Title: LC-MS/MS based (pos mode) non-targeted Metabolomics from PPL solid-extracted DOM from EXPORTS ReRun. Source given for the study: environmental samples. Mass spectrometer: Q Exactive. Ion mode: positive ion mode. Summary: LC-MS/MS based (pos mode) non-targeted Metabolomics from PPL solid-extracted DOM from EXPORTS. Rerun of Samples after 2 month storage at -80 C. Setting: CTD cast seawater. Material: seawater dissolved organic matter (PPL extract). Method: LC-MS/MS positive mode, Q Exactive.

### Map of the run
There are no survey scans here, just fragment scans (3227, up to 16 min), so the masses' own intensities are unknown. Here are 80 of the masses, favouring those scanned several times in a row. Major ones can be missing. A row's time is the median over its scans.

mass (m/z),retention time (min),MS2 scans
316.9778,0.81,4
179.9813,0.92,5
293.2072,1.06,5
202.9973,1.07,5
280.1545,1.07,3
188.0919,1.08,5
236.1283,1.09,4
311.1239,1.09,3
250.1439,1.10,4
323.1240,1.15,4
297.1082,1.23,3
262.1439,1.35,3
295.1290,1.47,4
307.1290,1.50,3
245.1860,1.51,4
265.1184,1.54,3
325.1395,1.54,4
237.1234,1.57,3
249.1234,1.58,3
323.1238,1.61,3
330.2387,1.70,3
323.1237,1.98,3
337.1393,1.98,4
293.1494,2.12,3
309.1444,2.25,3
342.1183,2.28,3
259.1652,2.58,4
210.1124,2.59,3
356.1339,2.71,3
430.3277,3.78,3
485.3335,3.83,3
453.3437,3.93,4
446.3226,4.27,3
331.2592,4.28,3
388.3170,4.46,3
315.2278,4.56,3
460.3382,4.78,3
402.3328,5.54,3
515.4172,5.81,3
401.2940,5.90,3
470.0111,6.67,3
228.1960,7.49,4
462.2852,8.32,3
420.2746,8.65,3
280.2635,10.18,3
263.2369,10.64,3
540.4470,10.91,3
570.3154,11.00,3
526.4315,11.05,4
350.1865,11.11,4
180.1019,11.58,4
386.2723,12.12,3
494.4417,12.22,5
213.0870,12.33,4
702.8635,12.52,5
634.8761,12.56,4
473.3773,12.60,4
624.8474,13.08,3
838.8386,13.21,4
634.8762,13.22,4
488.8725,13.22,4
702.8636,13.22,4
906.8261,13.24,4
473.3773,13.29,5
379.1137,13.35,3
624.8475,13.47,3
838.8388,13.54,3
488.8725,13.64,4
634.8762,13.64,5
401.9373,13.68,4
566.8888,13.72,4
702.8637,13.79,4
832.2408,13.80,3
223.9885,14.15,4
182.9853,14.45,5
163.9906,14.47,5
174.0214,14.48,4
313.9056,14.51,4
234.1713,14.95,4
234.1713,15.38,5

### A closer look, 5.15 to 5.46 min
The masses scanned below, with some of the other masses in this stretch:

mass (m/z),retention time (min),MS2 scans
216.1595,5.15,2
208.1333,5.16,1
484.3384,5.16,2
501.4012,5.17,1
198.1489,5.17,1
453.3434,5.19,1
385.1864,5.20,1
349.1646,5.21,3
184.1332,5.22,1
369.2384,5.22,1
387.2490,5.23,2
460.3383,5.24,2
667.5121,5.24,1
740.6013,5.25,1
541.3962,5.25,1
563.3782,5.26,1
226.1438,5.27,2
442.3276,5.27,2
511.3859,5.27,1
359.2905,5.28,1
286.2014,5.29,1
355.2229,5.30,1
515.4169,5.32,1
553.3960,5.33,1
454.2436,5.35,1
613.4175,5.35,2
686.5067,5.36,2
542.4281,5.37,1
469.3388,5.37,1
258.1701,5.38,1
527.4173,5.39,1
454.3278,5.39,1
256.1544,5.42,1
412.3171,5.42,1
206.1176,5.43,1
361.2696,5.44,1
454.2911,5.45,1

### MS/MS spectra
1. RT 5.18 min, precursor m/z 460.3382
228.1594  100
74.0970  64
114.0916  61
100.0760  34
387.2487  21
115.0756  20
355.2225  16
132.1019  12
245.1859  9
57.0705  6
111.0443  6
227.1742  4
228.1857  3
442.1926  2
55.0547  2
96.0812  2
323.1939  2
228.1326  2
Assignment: Tentative composition C23H46N3O6+.
Peak assignments: 245.1859 C12H25N2O3+ | 228.1594 C12H22NO3+ | 132.1019 C6H14NO2+ | 115.0756 C6H11O2+ | 114.0916 C6H12NO+ | 111.0443 C6H7O2+ | 100.0760 C5H10NO+ | 74.0970 C4H12N+ | 57.0705 C4H9+

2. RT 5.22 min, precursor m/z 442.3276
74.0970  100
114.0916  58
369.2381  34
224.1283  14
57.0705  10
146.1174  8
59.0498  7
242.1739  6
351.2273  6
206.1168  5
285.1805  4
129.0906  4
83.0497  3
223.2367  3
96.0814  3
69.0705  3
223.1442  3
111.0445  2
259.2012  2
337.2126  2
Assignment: Tentative composition C23H44N3O5+. Another ion of the same compound would help confirm this.
Peak assignments: 224.1283 C12H18NO3+ | 146.1174 C7H16NO2+ | 129.0906 C7H13O2+ | 114.0916 C6H12NO+ | 74.0970 C4H12N+ | 59.0498 C3H7O+ | 57.0705 C4H9+

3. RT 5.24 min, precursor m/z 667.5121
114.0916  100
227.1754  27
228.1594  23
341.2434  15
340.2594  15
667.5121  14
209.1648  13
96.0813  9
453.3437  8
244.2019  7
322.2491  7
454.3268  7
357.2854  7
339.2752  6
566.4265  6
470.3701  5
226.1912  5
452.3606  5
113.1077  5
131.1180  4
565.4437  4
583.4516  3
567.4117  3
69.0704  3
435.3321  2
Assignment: Tentative composition C35H67N6O6+.
Peak assignments: 667.5121 C35H67N6O6+ (precursor) | 453.3437 C24H45N4O4+ | 452.3606 C24H46N5O3+ | 341.2434 C16H31N5O3+• | 340.2594 C16H32N6O2+• | 322.2491 C18H32N3O2+ | 244.2019 C12H26N3O2+ | 228.1594 C12H22NO3+ | 227.1754 C12H23N2O2+ | 226.1912 C12H24N3O+ | 209.1648 C12H21N2O+ | 131.1180 C6H15N2O+ | 114.0916 C6H12NO+ | 113.1077 C6H13N2+ | 96.0813 C6H10N+
Chance of each structure for C35H66N6O6 [M+H]+: CCCCC(=O)NCCCCCC(=O)NCCCCCC(=O)NCCCCCC(=O)NCCCCCC(=O)NCCCCCC(N)=O (in silico) 0.12 | not listed 0.88

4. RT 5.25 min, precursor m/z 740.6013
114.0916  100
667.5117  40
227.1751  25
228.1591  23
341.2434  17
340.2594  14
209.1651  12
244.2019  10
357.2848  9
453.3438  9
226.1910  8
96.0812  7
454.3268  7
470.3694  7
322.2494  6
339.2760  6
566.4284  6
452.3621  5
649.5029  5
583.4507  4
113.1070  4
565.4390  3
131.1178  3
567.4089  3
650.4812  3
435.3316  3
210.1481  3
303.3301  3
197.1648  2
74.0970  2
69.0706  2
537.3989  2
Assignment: Small ions: 114.0916 C6H12NO+, 96.0812 C6H10N+.

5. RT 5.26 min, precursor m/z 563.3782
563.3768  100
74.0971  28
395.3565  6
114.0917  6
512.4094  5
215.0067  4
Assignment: Tentative composition C28H52N4NaO6+. Another ion of the same compound would help confirm this.
Peak assignments: 563.3768 C28H52N4NaO6+ (precursor) | 114.0917 C6H12NO+ | 74.0971 C4H12N+

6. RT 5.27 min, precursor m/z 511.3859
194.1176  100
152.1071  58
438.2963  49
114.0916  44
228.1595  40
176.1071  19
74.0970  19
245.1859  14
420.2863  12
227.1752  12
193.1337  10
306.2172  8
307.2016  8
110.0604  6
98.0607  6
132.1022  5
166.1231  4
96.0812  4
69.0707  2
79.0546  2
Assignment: Small ions: 152.1071 C9H14NO+, 132.1022 C6H14NO2+, 114.0916 C6H12NO+, 110.0604 C6H8NO+, 98.0607 C5H8NO+, 74.0970 C4H12N+.

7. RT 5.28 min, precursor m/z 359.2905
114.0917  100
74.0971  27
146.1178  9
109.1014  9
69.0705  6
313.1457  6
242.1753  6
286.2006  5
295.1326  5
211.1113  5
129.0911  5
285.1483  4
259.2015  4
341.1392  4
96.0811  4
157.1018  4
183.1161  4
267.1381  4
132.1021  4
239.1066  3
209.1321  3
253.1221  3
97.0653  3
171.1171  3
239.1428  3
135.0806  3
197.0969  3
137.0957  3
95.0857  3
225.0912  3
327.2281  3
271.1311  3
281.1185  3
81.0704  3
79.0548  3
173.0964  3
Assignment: Tentative composition C19H39N2O4+.
Peak assignments: 259.2015 C13H27N2O3+ | 242.1753 C13H24NO3+ | 157.1018 C12H13+ | 146.1178 C7H16NO2+ | 129.0911 C7H13O2+ | 114.0917 C6H12NO+ | 109.1014 C8H13+ | 96.0811 C6H10N+ | 74.0971 C4H12N+ | 69.0705 C5H9+

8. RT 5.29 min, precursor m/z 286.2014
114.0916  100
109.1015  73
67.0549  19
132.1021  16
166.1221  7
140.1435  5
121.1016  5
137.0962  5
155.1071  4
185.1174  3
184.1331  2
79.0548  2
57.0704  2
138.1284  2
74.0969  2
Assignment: Ion formula C15H28NO4+; adduct and structure open.
Peak assignments: 155.1071 C9H15O2+ | 140.1435 C9H18N+ | 137.0962 C9H13O+ | 132.1021 C6H14NO2+ | 121.1016 C9H13+ | 114.0916 C6H12NO+ | 109.1015 C8H13+ | 67.0549 C5H7+

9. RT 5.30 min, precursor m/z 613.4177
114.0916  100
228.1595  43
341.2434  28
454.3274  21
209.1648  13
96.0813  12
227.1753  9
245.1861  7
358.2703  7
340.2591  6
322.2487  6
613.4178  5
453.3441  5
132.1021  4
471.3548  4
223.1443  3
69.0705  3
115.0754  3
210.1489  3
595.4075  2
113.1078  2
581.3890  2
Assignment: Likely formula C31H56N4O8 ([M+H]+, ion C31H57N4O8+).
Peak assignments: 613.4178 C31H57N4O8+ (precursor) | 358.2703 C18H36N3O4+ | 245.1861 C12H25N2O3+ | 228.1595 C12H22NO3+ | 227.1753 C12H23N2O2+ | 209.1648 C12H21N2O+ | 132.1021 C6H14NO2+ | 114.0916 C6H12NO+ | 96.0813 C6H10N+

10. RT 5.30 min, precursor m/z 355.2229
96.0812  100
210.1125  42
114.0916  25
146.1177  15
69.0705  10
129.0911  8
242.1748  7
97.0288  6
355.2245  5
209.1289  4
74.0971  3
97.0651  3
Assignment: Ion formula C18H31N2O5+; adduct and structure open.
Peak assignments: 355.2245 C18H31N2O5+ (precursor) | 210.1125 C11H16NO3+ | 146.1177 C7H16NO2+ | 129.0911 C7H13O2+ | 114.0916 C6H12NO+ | 97.0288 C5H5O2+ | 96.0812 C6H10N+ | 69.0705 C5H9+

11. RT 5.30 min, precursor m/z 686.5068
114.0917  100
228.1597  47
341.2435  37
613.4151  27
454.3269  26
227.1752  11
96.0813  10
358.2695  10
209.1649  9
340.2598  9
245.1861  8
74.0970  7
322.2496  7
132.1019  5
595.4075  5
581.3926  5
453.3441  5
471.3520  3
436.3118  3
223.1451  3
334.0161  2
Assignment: Tentative composition C35H68N5O8+. This scan alone may not settle the call.
Peak assignments: 340.2598 C18H34N3O3+ | 322.2496 C18H32N3O2+ | 245.1861 C12H25N2O3+ | 228.1597 C12H22NO3+ | 227.1752 C12H23N2O2+ | 209.1649 C12H21N2O+ | 132.1019 C6H14NO2+ | 114.0917 C6H12NO+ | 96.0813 C6H10N+ | 74.0970 C4H12N+

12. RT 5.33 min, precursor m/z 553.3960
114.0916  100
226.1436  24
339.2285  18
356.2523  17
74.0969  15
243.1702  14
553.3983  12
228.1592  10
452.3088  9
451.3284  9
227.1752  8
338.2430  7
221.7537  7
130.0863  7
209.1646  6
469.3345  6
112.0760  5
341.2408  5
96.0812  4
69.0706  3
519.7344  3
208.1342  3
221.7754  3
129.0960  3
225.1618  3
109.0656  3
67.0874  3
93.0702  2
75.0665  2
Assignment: Small ions: 130.0863 C6H12NO2+, 114.0916 C6H12NO+, 112.0760 C6H10NO+, 74.0969 C4H12N+. Candidate ion formulas, none certain: C29H53N4O6+ 0.08.

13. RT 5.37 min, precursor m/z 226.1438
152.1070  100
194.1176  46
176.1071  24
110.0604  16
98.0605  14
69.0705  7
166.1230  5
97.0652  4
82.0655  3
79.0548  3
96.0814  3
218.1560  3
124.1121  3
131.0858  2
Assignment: Ion formula C12H20NO3+; adduct and structure open.
Peak assignments: 194.1176 C11H16NO2+ (CH4O lost) | 176.1071 C11H14NO+ | 166.1230 C10H16NO+ (C2H4O2 lost) | 152.1070 C9H14NO+ (C3H6O2 lost) | 110.0604 C6H8NO+ | 98.0605 C5H8NO+ | 69.0705 C5H9+

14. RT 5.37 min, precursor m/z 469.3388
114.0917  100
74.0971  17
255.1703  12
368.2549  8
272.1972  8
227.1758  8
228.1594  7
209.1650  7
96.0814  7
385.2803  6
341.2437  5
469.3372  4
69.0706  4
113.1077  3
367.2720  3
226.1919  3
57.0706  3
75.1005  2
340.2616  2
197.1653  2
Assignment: Likely formula C24H44N4O5 ([M+H]+, ion C24H45N4O5+).
Peak assignments: 469.3372 C24H45N4O5+ (precursor) | 368.2549 C19H34N3O4+ | 341.2437 C18H33N2O4+ | 272.1972 C13H26N3O3+ | 255.1703 C13H23N2O3+ | 228.1594 C12H22NO3+ | 227.1758 C12H23N2O2+ | 209.1650 C12H21N2O+ | 114.0917 C6H12NO+ | 96.0814 C6H10N+ | 74.0971 C4H12N+
Chance of each structure for C24H44N4O5 [M+H]+: CC(=O)CCCC(=O)NCCCCCC(=O)NCCCCCC(=O)NCCCCCC(N)=O (in silico) 0.12 | not listed 0.88

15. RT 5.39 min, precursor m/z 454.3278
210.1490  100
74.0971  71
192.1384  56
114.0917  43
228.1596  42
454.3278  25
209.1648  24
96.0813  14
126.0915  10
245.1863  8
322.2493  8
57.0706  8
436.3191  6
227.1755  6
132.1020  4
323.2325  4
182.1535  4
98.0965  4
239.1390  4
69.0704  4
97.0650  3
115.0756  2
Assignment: Ion formula C24H44N3O5+; adduct and structure open.
Peak assignments: 454.3278 C24H44N3O5+ (precursor) | 436.3191 C24H42N3O4+ (H2O lost) | 322.2493 C18H32N3O2+ | 245.1863 C12H25N2O3+ | 228.1596 C12H22NO3+ | 227.1755 C12H23N2O2+ | 210.1490 C12H20NO2+ | 209.1648 C12H21N2O+ | 192.1384 C12H18NO+ | 132.1020 C6H14NO2+ | 126.0915 C7H12NO+ | 114.0917 C6H12NO+ | 96.0813 C6H10N+ | 74.0971 C4H12N+ | 57.0706 C4H9+

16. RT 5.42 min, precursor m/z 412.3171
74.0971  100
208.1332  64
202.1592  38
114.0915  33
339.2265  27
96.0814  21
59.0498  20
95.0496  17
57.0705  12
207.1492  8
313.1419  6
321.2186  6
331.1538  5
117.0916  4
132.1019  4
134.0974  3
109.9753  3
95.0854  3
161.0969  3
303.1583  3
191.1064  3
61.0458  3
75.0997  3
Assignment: Tentative composition C22H42N3O4+. Another ion of the same compound would help confirm this.
Peak assignments: 208.1332 C12H18NO2+ | 207.1492 C12H19N2O+ | 202.1592 C14H20N+ | 114.0915 C6H12NO+ | 96.0814 C6H10N+ | 95.0496 C6H7O+ | 74.0971 C4H12N+ | 59.0498 C3H7O+ | 57.0705 C4H9+

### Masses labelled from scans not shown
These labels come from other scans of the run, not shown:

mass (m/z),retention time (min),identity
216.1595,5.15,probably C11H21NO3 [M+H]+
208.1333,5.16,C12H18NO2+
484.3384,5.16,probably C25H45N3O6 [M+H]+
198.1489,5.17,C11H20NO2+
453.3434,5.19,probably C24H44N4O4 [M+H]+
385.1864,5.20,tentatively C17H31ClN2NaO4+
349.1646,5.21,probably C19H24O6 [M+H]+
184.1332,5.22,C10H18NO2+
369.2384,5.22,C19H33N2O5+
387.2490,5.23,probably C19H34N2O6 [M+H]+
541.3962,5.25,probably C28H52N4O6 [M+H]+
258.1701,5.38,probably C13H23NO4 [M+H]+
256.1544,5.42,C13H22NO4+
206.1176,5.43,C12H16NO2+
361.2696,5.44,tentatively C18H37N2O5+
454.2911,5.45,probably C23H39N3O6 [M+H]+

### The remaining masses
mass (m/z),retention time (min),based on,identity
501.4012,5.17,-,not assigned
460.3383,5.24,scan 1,tentatively C23H46N3O6+
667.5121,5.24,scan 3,tentatively C35H67N6O6+
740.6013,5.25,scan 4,not assigned
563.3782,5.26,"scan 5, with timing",probably [M+Na]+ of the molecule that gives 541.3962 (C28H52N4O6)
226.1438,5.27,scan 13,C12H20NO3+
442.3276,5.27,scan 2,tentatively C23H44N3O5+
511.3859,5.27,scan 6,not assigned
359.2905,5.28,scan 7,tentatively C19H39N2O4+
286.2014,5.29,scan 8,C15H28NO4+
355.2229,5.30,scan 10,C18H31N2O5+
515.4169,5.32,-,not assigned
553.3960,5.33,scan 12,not assigned
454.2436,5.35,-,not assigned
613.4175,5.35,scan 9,probably C31H56N4O8 [M+H]+
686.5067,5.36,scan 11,tentatively C35H68N5O8+
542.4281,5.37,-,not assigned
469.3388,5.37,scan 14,probably C24H44N4O5 [M+H]+
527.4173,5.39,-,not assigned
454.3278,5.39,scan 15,C24H44N3O5+
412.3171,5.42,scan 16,tentatively C22H42N3O4+

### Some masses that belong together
- At 5.25 min, 2 masses probably come from one molecule, C28H52N4O6: 541.3962 [M+H]+ and 563.3782 [M+Na]+.